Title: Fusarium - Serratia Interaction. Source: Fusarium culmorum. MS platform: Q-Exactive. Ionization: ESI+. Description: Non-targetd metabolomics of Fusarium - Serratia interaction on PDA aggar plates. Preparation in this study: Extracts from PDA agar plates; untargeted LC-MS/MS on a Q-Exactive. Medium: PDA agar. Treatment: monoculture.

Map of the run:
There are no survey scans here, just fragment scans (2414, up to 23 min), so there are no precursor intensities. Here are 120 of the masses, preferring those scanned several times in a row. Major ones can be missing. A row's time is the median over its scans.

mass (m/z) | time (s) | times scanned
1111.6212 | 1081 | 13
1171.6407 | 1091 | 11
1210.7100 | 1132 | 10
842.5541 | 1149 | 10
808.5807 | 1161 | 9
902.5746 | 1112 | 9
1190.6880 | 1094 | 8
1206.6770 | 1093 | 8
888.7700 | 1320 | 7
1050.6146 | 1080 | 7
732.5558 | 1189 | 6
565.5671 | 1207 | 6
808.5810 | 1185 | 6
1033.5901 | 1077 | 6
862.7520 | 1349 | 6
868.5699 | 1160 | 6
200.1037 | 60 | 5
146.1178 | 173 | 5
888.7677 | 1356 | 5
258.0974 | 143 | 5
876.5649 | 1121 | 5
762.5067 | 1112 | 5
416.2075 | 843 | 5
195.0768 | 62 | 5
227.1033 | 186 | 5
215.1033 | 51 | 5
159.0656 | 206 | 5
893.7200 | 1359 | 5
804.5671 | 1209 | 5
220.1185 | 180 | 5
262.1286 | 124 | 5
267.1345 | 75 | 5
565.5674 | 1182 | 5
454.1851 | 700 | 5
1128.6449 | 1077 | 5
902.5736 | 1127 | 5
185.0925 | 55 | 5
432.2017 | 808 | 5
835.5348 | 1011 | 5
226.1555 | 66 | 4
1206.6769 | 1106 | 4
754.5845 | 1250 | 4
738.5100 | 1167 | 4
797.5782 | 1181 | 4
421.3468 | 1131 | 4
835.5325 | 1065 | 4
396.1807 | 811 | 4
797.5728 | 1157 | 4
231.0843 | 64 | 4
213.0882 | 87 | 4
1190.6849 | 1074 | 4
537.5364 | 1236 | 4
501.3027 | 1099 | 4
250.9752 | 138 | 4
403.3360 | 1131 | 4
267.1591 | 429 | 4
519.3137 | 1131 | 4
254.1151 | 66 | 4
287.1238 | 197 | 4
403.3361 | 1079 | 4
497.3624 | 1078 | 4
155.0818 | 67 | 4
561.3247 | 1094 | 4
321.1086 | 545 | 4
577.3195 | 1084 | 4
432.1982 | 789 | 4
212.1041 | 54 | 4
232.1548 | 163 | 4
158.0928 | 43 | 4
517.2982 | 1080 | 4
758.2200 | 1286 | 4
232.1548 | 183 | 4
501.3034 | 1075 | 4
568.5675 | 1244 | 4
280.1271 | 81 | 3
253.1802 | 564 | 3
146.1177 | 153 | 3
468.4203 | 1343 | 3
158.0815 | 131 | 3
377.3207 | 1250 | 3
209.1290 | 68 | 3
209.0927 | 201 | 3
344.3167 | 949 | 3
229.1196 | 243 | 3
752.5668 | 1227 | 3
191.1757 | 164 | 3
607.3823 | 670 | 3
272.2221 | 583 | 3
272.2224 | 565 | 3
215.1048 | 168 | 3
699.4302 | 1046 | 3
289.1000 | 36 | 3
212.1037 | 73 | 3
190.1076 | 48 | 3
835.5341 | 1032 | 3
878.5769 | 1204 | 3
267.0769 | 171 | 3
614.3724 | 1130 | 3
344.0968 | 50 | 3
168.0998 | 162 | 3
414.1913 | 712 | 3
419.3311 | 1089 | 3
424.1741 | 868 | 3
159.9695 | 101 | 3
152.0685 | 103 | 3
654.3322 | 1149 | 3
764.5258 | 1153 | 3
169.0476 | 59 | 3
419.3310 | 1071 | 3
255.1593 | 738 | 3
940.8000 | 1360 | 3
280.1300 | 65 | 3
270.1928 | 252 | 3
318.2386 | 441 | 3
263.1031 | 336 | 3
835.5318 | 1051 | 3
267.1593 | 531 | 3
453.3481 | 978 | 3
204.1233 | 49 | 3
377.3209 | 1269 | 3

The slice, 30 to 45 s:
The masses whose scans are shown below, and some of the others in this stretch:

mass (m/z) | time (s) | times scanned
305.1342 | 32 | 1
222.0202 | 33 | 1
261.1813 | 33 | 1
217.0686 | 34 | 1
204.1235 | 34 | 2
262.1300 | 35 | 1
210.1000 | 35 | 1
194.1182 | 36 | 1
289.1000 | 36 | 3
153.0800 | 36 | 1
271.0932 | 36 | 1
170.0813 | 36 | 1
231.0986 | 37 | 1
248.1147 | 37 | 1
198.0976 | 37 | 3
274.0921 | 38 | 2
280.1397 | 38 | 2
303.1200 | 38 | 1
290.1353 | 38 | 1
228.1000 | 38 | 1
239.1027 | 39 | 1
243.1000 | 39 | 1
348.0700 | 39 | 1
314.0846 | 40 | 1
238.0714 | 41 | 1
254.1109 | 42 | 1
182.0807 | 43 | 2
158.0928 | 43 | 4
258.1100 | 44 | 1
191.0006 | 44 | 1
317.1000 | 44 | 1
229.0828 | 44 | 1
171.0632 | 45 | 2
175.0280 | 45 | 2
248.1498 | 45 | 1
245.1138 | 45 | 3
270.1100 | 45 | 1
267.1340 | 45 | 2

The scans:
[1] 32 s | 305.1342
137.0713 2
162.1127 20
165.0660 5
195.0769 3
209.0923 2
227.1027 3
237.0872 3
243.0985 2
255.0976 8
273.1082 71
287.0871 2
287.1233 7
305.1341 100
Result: Tentative composition C12H21N2O7+. Estimated probability 0.59.
Peak formulas, by exact mass: 305.1341 = C12H21N2O7+ (precursor) | 287.1233 = C12H19N2O6+ (loss of H2O) | 273.1082 = C11H17N2O6+ (loss of CH4O) | 255.0976 = C11H15N2O5+ | 237.0872 = C11H13N2O4+ | 227.1027 = C10H15N2O4+ (loss of C2H6O3) | 165.0660 = C8H9N2O2+ | 162.1127 = C7H16NO3+
Candidates for C12H20N2O7 [M+H]+, with the chance of each: 9% Deoxyfructosazine, OCC(O)C(O)Cc1cnc(C(O)C(O)C(O)CO)cn1 | 7% COC1=C(NCCO)C(O)C(O)(CO)CC1=NCC(=O)O (in silico) | 5% OCC(O)C(O)Cc1cncc(C(O)C(O)C(O)CO)n1 | 79% not listed

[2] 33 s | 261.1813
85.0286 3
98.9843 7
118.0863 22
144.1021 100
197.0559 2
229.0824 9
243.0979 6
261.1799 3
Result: Ion formula C12H25N2O4+; adduct and structure open. Estimated probability 0.95.
Peak formulas, by exact mass: 261.1799 = C12H25N2O4+ (precursor) | 144.1021 = C7H14NO2+ | 118.0863 = C5H12NO2+

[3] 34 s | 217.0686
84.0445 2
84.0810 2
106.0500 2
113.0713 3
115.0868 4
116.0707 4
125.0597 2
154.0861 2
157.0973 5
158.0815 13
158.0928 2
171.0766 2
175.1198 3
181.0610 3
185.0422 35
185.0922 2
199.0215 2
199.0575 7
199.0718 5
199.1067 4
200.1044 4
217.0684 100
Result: Likely formula C7H14O6 ([M+Na]+, ion C7H14NaO6+). Estimated probability 0.98.
Peak formulas, by exact mass: 217.0684 = C7H14NaO6+ (precursor) | 199.0575 = C7H12NaO5+ (loss of H2O) | 185.0422 = C6H10NaO5+ (loss of CH4O) | 125.0597 = C7H9O2+

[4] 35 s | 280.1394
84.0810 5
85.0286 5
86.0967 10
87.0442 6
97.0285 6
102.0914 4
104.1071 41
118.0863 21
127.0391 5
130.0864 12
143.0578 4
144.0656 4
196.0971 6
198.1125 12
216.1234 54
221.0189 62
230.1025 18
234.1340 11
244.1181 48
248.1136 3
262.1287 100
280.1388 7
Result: Likely formula C11H21NO7 ([M+H]+, ion C11H22NO7+). Estimated probability 0.97. Class: Carboxylic acids and derivatives.
Peak formulas, by exact mass: 280.1388 = C11H22NO7+ (precursor) | 262.1287 = C11H20NO6+ (loss of H2O) | 244.1181 = C11H18NO5+ (loss of 2 H2O) | 234.1340 = C10H20NO5+ (loss of CH2O2) | 230.1025 = C10H16NO5+ | 216.1234 = C10H18NO4+ (loss of CH2O2 + H2O) | 198.1125 = C10H16NO3+ | 196.0971 = C10H14NO3+ | 144.0656 = C6H10NO3+ | 130.0864 = C6H12NO2+ | 127.0391 = C6H7O3+ | 118.0863 = C5H12NO2+ | 104.1071 = C5H14NO+ | 97.0285 = C5H5O2+ | 87.0442 = C4H7O2+ | 86.0967 = C5H12N+ | 85.0286 = C4H5O2+ | 84.0810 = C5H10N+
Candidates for C11H21NO7 [M+H]+, with the chance of each: 7% N-(1-Deoxy-1-fructosyl)valine, CC(C)C(NCC1(O)OC(CO)C(O)C1O)C(=O)O | 6% N-(1-deoxy-fructopyranos-1-yl)-valine betaine, CC(C)C(NCC1(O)OCC(O)C(O)C1O)C(=O)O | 5% CC(C)C(NC(C=O)C(O)C(O)C(O)CO)C(=O)O | 5% CC(C)C(NCC(=O)C(O)C(O)C(O)CO)C(=O)O | 77% not listed

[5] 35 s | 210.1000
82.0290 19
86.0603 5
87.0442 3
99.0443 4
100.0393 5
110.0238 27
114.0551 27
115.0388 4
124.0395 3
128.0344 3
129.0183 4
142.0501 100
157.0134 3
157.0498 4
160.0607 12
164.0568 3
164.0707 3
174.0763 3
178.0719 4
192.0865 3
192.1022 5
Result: Fragments with one fitting formula: 142.0501 C6H8NO3+, 86.0603 C4H8NO+. Formula: undetermined. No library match.

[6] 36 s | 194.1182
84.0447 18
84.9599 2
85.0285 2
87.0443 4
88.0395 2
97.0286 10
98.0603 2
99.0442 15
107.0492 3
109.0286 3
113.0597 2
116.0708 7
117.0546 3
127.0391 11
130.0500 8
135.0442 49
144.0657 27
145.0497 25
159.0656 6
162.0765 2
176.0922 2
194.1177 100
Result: Likely formula C11H15NO2 ([M+H]+, ion C11H16NO2+). Estimated probability 0.79.
Peak formulas, by exact mass: 194.1177 = C11H16NO2+ (precursor) | 135.0442 = C8H7O2+ (loss of C3H9N) | 116.0708 = C5H10NO2+ (loss of C6H6) | 113.0597 = C6H9O2+ (loss of C5H7N) | 109.0286 = C6H5O2+ (loss of C5H11N) | 107.0492 = C7H7O+ (loss of C4H9NO) | 99.0442 = C5H7O2+ (loss of C6H9N) | 97.0286 = C5H5O2+ (loss of C6H11N) | 88.0395 = C3H6NO2+ | 87.0443 = C4H7O2+ | 85.0285 = C4H5O2+ | 84.0447 = C4H6NO+

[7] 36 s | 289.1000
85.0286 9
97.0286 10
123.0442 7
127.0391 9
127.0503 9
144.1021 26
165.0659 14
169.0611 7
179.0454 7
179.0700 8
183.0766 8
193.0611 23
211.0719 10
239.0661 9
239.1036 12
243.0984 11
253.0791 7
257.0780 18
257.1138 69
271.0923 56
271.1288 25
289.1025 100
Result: Fragments with one fitting formula: 127.0503 C5H7N2O2+, 123.0442 C7H7O2+, 97.0286 C5H5O2+, 85.0286 C4H5O2+. Formula: undetermined. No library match.

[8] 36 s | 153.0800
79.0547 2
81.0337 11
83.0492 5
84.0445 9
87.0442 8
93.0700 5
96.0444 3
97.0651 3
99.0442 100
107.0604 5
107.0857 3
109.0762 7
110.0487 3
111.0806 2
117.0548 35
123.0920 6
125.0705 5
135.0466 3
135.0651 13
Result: Fragments with one fitting formula: 99.0442 C5H7O2+, 93.0700 C7H9+, 87.0442 C4H7O2+, 84.0445 C4H6NO+, 81.0337 C5H5O+. Formula: undetermined. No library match.

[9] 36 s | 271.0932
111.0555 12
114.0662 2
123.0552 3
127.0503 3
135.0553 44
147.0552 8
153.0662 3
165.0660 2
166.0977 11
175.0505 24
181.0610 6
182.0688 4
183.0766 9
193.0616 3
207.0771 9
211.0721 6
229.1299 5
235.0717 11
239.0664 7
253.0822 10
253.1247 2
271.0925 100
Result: Ion formula C11H15N2O6+; adduct and structure open. Estimated probability 1.00.
Peak formulas, by exact mass: 271.0925 = C11H15N2O6+ (precursor) | 253.0822 = C11H13N2O5+ (loss of H2O) | 239.0664 = C10H11N2O5+ (loss of CH4O) | 235.0717 = C11H11N2O4+ (loss of 2 H2O) | 211.0721 = C9H11N2O4+ (loss of C2H4O2) | 207.0771 = C10H11N2O3+ (loss of CH2O2 + H2O) | 193.0616 = C9H9N2O3+ (loss of C2H6O3) | 183.0766 = C8H11N2O3+ (loss of C3H4O3) | 181.0610 = C8H9N2O3+ (loss of C3H6O3) | 175.0505 = C9H7N2O2+ | 165.0660 = C8H9N2O2+ | 153.0662 = C7H9N2O2+ | 147.0552 = C8H7N2O+ | 135.0553 = C7H7N2O+ | 127.0503 = C5H7N2O2+ | 123.0552 = C6H7N2O+ | 111.0555 = C5H7N2O+

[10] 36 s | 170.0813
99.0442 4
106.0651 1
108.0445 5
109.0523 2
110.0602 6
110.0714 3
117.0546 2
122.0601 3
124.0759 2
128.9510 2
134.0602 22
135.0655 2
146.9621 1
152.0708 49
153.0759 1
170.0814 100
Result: Ion formula C8H12NO3+; adduct and structure open. Estimated probability 1.00. Class: Pyridines and derivatives.
Peak formulas, by exact mass: 170.0814 = C8H12NO3+ (precursor) | 152.0708 = C8H10NO2+ (loss of H2O) | 134.0602 = C8H8NO+ (loss of 2 H2O) | 122.0601 = C7H8NO+ (loss of CH4O2) | 117.0546 = C5H9O3+ (loss of C3H3N) | 110.0602 = C6H8NO+ (loss of C2H4O2) | 108.0445 = C6H6NO+ (loss of C2H6O2) | 99.0442 = C5H7O2+ (loss of C3H5NO)

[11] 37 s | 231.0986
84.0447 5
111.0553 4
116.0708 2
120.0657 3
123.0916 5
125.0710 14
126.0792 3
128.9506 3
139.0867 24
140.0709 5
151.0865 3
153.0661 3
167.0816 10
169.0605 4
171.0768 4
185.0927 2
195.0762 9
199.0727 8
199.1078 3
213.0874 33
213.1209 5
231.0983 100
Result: Likely formula C9H14N2O5 ([M+H]+, ion C9H15N2O5+). Estimated probability 0.74.
Peak formulas, by exact mass: 231.0983 = C9H15N2O5+ (precursor) | 213.0874 = C9H13N2O4+ (loss of H2O) | 195.0762 = C9H11N2O3+ (loss of 2 H2O) | 185.0927 = C8H13N2O3+ (loss of CH2O2) | 171.0768 = C7H11N2O3+ (loss of C2H4O2) | 169.0605 = C7H9N2O3+ (loss of C2H6O2) | 167.0816 = C8H11N2O2+ (loss of CH2O2 + H2O) | 153.0661 = C7H9N2O2+ (loss of C2H6O3) | 151.0865 = C8H11N2O+ (loss of CH4O4) | 140.0709 = C7H10NO2+ (loss of C2H5NO3) | 139.0867 = C7H11N2O+ (loss of C2H4O4) | 125.0710 = C6H9N2O+ | 123.0916 = C7H11N2+ | 120.0657 = C4H10NO3+ | 116.0708 = C5H10NO2+ | 111.0553 = C5H7N2O+ | 84.0447 = C4H6NO+

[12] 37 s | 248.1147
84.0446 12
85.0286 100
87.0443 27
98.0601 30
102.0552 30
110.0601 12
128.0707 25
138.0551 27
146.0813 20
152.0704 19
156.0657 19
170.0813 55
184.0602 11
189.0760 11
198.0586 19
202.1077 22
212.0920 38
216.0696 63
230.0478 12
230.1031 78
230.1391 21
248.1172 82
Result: Precursor loses H2O to 230.1031. Fragments with one fitting formula: 156.0657 C7H10NO3+, 146.0813 C6H12NO3+, 128.0707 C6H10NO2+, 110.0601 C6H8NO+, 102.0552 C4H8NO2+, 98.0601 C5H8NO+, 87.0443 C4H7O2+, 85.0286 C4H5O2+, 84.0446 C4H6NO+. Formula: undetermined. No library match.

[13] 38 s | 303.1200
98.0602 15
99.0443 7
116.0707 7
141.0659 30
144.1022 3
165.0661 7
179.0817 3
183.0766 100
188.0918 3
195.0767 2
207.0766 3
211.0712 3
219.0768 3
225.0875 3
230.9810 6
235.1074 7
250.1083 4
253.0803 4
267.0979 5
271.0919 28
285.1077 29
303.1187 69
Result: Likely formula C12H18N2O7 ([M+H]+, ion C12H19N2O7+). Estimated probability 0.77.
Peak formulas, by exact mass: 303.1187 = C12H19N2O7+ (precursor) | 285.1077 = C12H17N2O6+ (loss of H2O) | 271.0919 = C11H15N2O6+ (loss of CH4O) | 267.0979 = C12H15N2O5+ (loss of 2 H2O) | 183.0766 = C8H11N2O3+ | 165.0661 = C8H9N2O2+ | 141.0659 = C6H9N2O2+ | 116.0707 = C5H10NO2+ | 99.0443 = C5H7O2+ | 98.0602 = C5H8NO+
Candidates for C12H18N2O7 [M+H]+, with the chance of each: 8% Bicyclomycin, C=C1CCOC2(C(O)C(C)(O)CO)N=C(O)C1(O)N=C2O | 5% COC(C)C1(c2c[nH]c(=O)[nH]c2=O)OC(CO)C(O)C1O | 87% not listed

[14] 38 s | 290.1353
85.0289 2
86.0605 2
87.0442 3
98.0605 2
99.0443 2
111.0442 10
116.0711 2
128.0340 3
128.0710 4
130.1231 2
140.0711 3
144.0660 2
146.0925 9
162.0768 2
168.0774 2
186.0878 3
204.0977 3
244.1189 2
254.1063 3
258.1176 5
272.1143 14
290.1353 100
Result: Fragments with one fitting formula: 146.0925 C5H12N3O2+, 144.0660 C6H10NO3+, 140.0711 C7H10NO2+, 130.1231 C7H16NO+, 128.0710 C6H10NO2+, 128.0340 C5H6NO3+, 116.0711 C5H10NO2+, 111.0442 C6H7O2+, 99.0443 C5H7O2+, 98.0605 C5H8NO+, 87.0442 C4H7O2+, 86.0605 C4H8NO+, 85.0289 C4H5O2+. Formula: undetermined. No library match.

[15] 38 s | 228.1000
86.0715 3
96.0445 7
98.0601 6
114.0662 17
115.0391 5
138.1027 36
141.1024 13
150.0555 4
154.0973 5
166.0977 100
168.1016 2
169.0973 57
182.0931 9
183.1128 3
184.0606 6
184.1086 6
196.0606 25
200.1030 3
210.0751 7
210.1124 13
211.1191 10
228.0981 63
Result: Likely formula C9H13N3O4 ([M+H]+, ion C9H14N3O4+). Estimated probability 0.79.
Peak formulas, by exact mass: 228.0981 = C9H14N3O4+ (precursor) | 184.1086 = C8H14N3O2+ (loss of CO2) | 184.0606 = C8H10NO4+ (loss of CH4N2) | 182.0931 = C8H12N3O2+ (loss of CH2O2) | 169.0973 = C8H13N2O2+ (loss of CHNO2) | 166.0977 = C8H12N3O+ (loss of CH2O3) | 154.0973 = C7H12N3O+ (loss of C2H2O3) | 150.0555 = C8H8NO2+ (loss of CH6N2O2) | 141.1024 = C7H13N2O+ (loss of C2HNO3) | 138.1027 = C7H12N3+ (loss of C2H2O4) | 115.0391 = C5H7O3+ | 114.0662 = C4H8N3O+ | 98.0601 = C5H8NO+ | 96.0445 = C5H6NO+

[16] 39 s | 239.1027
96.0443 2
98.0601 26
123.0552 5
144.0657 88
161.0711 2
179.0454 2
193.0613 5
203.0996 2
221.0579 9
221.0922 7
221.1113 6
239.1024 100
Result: Tentative composition C11H15N2O4+. Estimated probability 0.65.
Peak formulas, by exact mass: 239.1024 = C11H15N2O4+ (precursor) | 221.0922 = C11H13N2O3+ (loss of H2O) | 193.0613 = C9H9N2O3+ (loss of C2H6O) | 144.0657 = C6H10NO3+ (loss of C5H5NO) | 123.0552 = C6H7N2O+ | 98.0601 = C5H8NO+

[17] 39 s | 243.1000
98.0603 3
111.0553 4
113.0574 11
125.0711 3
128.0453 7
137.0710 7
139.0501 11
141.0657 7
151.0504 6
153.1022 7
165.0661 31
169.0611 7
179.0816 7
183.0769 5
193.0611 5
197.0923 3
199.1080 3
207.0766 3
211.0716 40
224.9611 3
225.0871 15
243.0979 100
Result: Fragments with one fitting formula: 125.0711 C6H9N2O+, 111.0553 C5H7N2O+, 98.0603 C5H8NO+. Formula: undetermined. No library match.

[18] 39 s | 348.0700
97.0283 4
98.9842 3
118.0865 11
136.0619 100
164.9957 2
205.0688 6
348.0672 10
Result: [M+H]+ of C10H14N5O7P, probably adenosine 5'-monophosphate, Nc1ncnc2c1ncn2C1OC(COP(=O)(O)O)C(O)C1O. Estimated probability 0.77. Class: Purine nucleotides.
Peak formulas, by exact mass: 348.0672 = C10H15N5O7P+ (precursor) | 136.0619 = C5H6N5+ protonated adenine | 118.0865 = C5H12NO2+
Candidates for C10H14N5O7P [M+H]+, with the chance of each: 77% adenosine 5'-monophosphate, Nc1ncnc2c1ncn2C1OC(COP(=O)(O)O)C(O)C1O | 5% 2'-Adenylic acid, Nc1ncnc2c1ncn2C1OC(CO)C(O)C1OP(=O)(O)O | 4% 3'-AMP, Nc1ncnc2c1ncn2C1OC(CO)C(OP(=O)(O)O)C1O | 3% 7-(5-O-phosphono-ribofuranosyl)-7H-purin-2-amine, N=c1nc2ncn(C3OC(COP(=O)(O)O)C(O)C3O)c2c[nH]1 | 11% not listed

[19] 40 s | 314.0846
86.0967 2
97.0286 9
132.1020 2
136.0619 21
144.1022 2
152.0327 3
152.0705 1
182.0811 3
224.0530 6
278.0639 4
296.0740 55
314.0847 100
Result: Tentatively N-Fructosyl pyroglutamate, O=C(O)C1CCC(=O)N1CC1(O)OC(CO)C(O)C1O or a related isomer (C11H17NO8, [M+Na]+). Estimated probability 0.51.
Peak formulas, by exact mass: 314.0847 = C11H17NNaO8+ (precursor) | 296.0740 = C11H15NNaO7+ (loss of H2O) | 224.0530 = C8H11NNaO5+ (loss of C3H6O3) | 182.0811 = C9H12NO3+ | 152.0327 = C5H7NNaO3+ | 144.1022 = C7H14NO2+ | 132.1020 = C6H14NO2+ | 97.0286 = C5H5O2+
Candidates for C11H17NO8 [M+Na]+, with the chance of each: 17% N-Fructosyl pyroglutamate, O=C(O)C1CCC(=O)N1CC1(O)OC(CO)C(O)C1O | 9% O=C(O)C1CCC(=O)N1CC1(O)OCC(O)C(O)C1O | 74% not listed

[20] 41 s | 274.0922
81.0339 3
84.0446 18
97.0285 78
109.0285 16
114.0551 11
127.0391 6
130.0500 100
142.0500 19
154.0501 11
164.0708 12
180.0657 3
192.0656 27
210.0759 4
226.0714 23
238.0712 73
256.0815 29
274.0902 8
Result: Ion formula C11H16NO7+; adduct and structure open. Estimated probability 0.99. Class: Carboxylic acids and derivatives.
Peak formulas, by exact mass: 274.0902 = C11H16NO7+ (precursor) | 256.0815 = C11H14NO6+ (loss of H2O) | 238.0712 = C11H12NO5+ (loss of 2 H2O) | 226.0714 = C10H12NO5+ (loss of CH4O2) | 192.0656 = C10H10NO3+ | 164.0708 = C9H10NO2+ | 154.0501 = C7H8NO3+ | 142.0500 = C6H8NO3+ | 130.0500 = C5H8NO3+ | 127.0391 = C6H7O3+ | 114.0551 = C5H8NO2+ | 109.0285 = C6H5O2+ | 97.0285 = C5H5O2+ | 84.0446 = C4H6NO+
Candidates for C11H17NO8 [M+H-H2O]+, with the chance of each: 12% N-Fructosyl pyroglutamate, O=C(O)C1CCC(=O)N1CC1(O)OC(CO)C(O)C1O | 7% O=C(O)C1CCC(=O)N1CC1(O)OCC(O)C(O)C1O | 4% O=C(CN1C(=O)CCC1C(=O)O)C(O)C(O)C(O)CO | 77% not listed

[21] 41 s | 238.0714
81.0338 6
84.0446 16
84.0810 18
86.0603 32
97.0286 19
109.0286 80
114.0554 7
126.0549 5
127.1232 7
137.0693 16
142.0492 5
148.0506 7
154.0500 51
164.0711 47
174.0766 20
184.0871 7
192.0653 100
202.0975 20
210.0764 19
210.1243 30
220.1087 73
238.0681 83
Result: Ion formula C11H12NO5+; adduct and structure open. Estimated probability 0.99.
Peak formulas, by exact mass: 210.0764 = C10H12NO4+ (loss of CO) | 192.0653 = C10H10NO3+ (loss of CH2O2) | 164.0711 = C9H10NO2+ (loss of C2H2O3) | 154.0500 = C7H8NO3+ (loss of C4H4O2) | 142.0492 = C6H8NO3+ (loss of C5H4O2) | 126.0549 = C6H8NO2+ | 114.0554 = C5H8NO2+ | 109.0286 = C6H5O2+ | 97.0286 = C5H5O2+ | 86.0603 = C4H8NO+ | 84.0446 = C4H6NO+ | 81.0338 = C5H5O+

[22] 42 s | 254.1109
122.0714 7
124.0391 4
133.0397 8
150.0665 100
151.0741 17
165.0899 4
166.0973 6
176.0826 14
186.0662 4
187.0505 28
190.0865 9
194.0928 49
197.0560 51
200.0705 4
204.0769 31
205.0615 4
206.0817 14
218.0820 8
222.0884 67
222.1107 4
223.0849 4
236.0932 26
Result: Formula: undetermined. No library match.

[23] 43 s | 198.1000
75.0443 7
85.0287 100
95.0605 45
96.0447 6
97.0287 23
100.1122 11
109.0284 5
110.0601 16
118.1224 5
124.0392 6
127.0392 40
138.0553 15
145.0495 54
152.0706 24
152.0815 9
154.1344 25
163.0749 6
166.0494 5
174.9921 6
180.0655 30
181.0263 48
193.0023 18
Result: Fragments with one fitting formula: 152.0815 C7H10N3O+, 138.0553 C7H8NO2+, 127.0392 C6H7O3+, 118.1224 C6H16NO+, 95.0605 C5H7N2+, 75.0443 C3H7O2+. Formula: undetermined. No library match.

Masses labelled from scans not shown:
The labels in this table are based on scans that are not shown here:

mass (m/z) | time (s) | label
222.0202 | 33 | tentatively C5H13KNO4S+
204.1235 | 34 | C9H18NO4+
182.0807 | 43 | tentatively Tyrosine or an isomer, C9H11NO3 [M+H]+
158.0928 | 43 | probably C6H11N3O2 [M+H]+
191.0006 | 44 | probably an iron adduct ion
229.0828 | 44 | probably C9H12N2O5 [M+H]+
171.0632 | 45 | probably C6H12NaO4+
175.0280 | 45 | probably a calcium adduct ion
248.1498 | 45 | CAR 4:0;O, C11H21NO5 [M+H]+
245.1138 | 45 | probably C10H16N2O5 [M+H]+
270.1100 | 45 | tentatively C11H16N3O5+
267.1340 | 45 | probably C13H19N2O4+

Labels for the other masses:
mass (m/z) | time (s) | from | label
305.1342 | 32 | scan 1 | tentatively C12H21N2O7+
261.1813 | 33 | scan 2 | C12H25N2O4+
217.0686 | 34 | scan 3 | probably C7H14O6 [M+Na]+
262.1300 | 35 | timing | probably [M+H-H2O]+ of the molecule that gives 280.1397 (C11H21NO7)
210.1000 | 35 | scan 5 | unknown
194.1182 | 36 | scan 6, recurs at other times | probably C11H15NO2 [M+H]+ (perhaps background, or a peak's tail)
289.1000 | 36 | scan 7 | unknown
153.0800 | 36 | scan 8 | unknown
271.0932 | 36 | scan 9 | C11H15N2O6+
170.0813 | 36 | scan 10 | C8H12NO3+
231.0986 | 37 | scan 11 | probably C9H14N2O5 [M+H]+
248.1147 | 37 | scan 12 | unknown
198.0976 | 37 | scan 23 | unknown
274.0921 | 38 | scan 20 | C11H16NO7+
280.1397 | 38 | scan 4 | probably C11H21NO7 [M+H]+
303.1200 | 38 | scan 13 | probably C12H18N2O7 [M+H]+
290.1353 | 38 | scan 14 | unknown
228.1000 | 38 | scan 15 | probably C9H13N3O4 [M+H]+
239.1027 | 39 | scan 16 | tentatively C11H15N2O4+
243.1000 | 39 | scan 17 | unknown
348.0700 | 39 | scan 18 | likely adenosine 5'-monophosphate, C10H14N5O7P [M+H]+
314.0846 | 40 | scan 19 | tentatively N-Fructosyl pyroglutamate or an isomer, C11H17NO8 [M+Na]+
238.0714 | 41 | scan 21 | C11H12NO5+
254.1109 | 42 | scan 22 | unknown
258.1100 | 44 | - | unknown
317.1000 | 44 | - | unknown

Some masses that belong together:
- At 38 s, 2 masses probably come from one molecule, C11H21NO7: 280.1397 [M+H]+ and 262.1300 [M+H-H2O]+.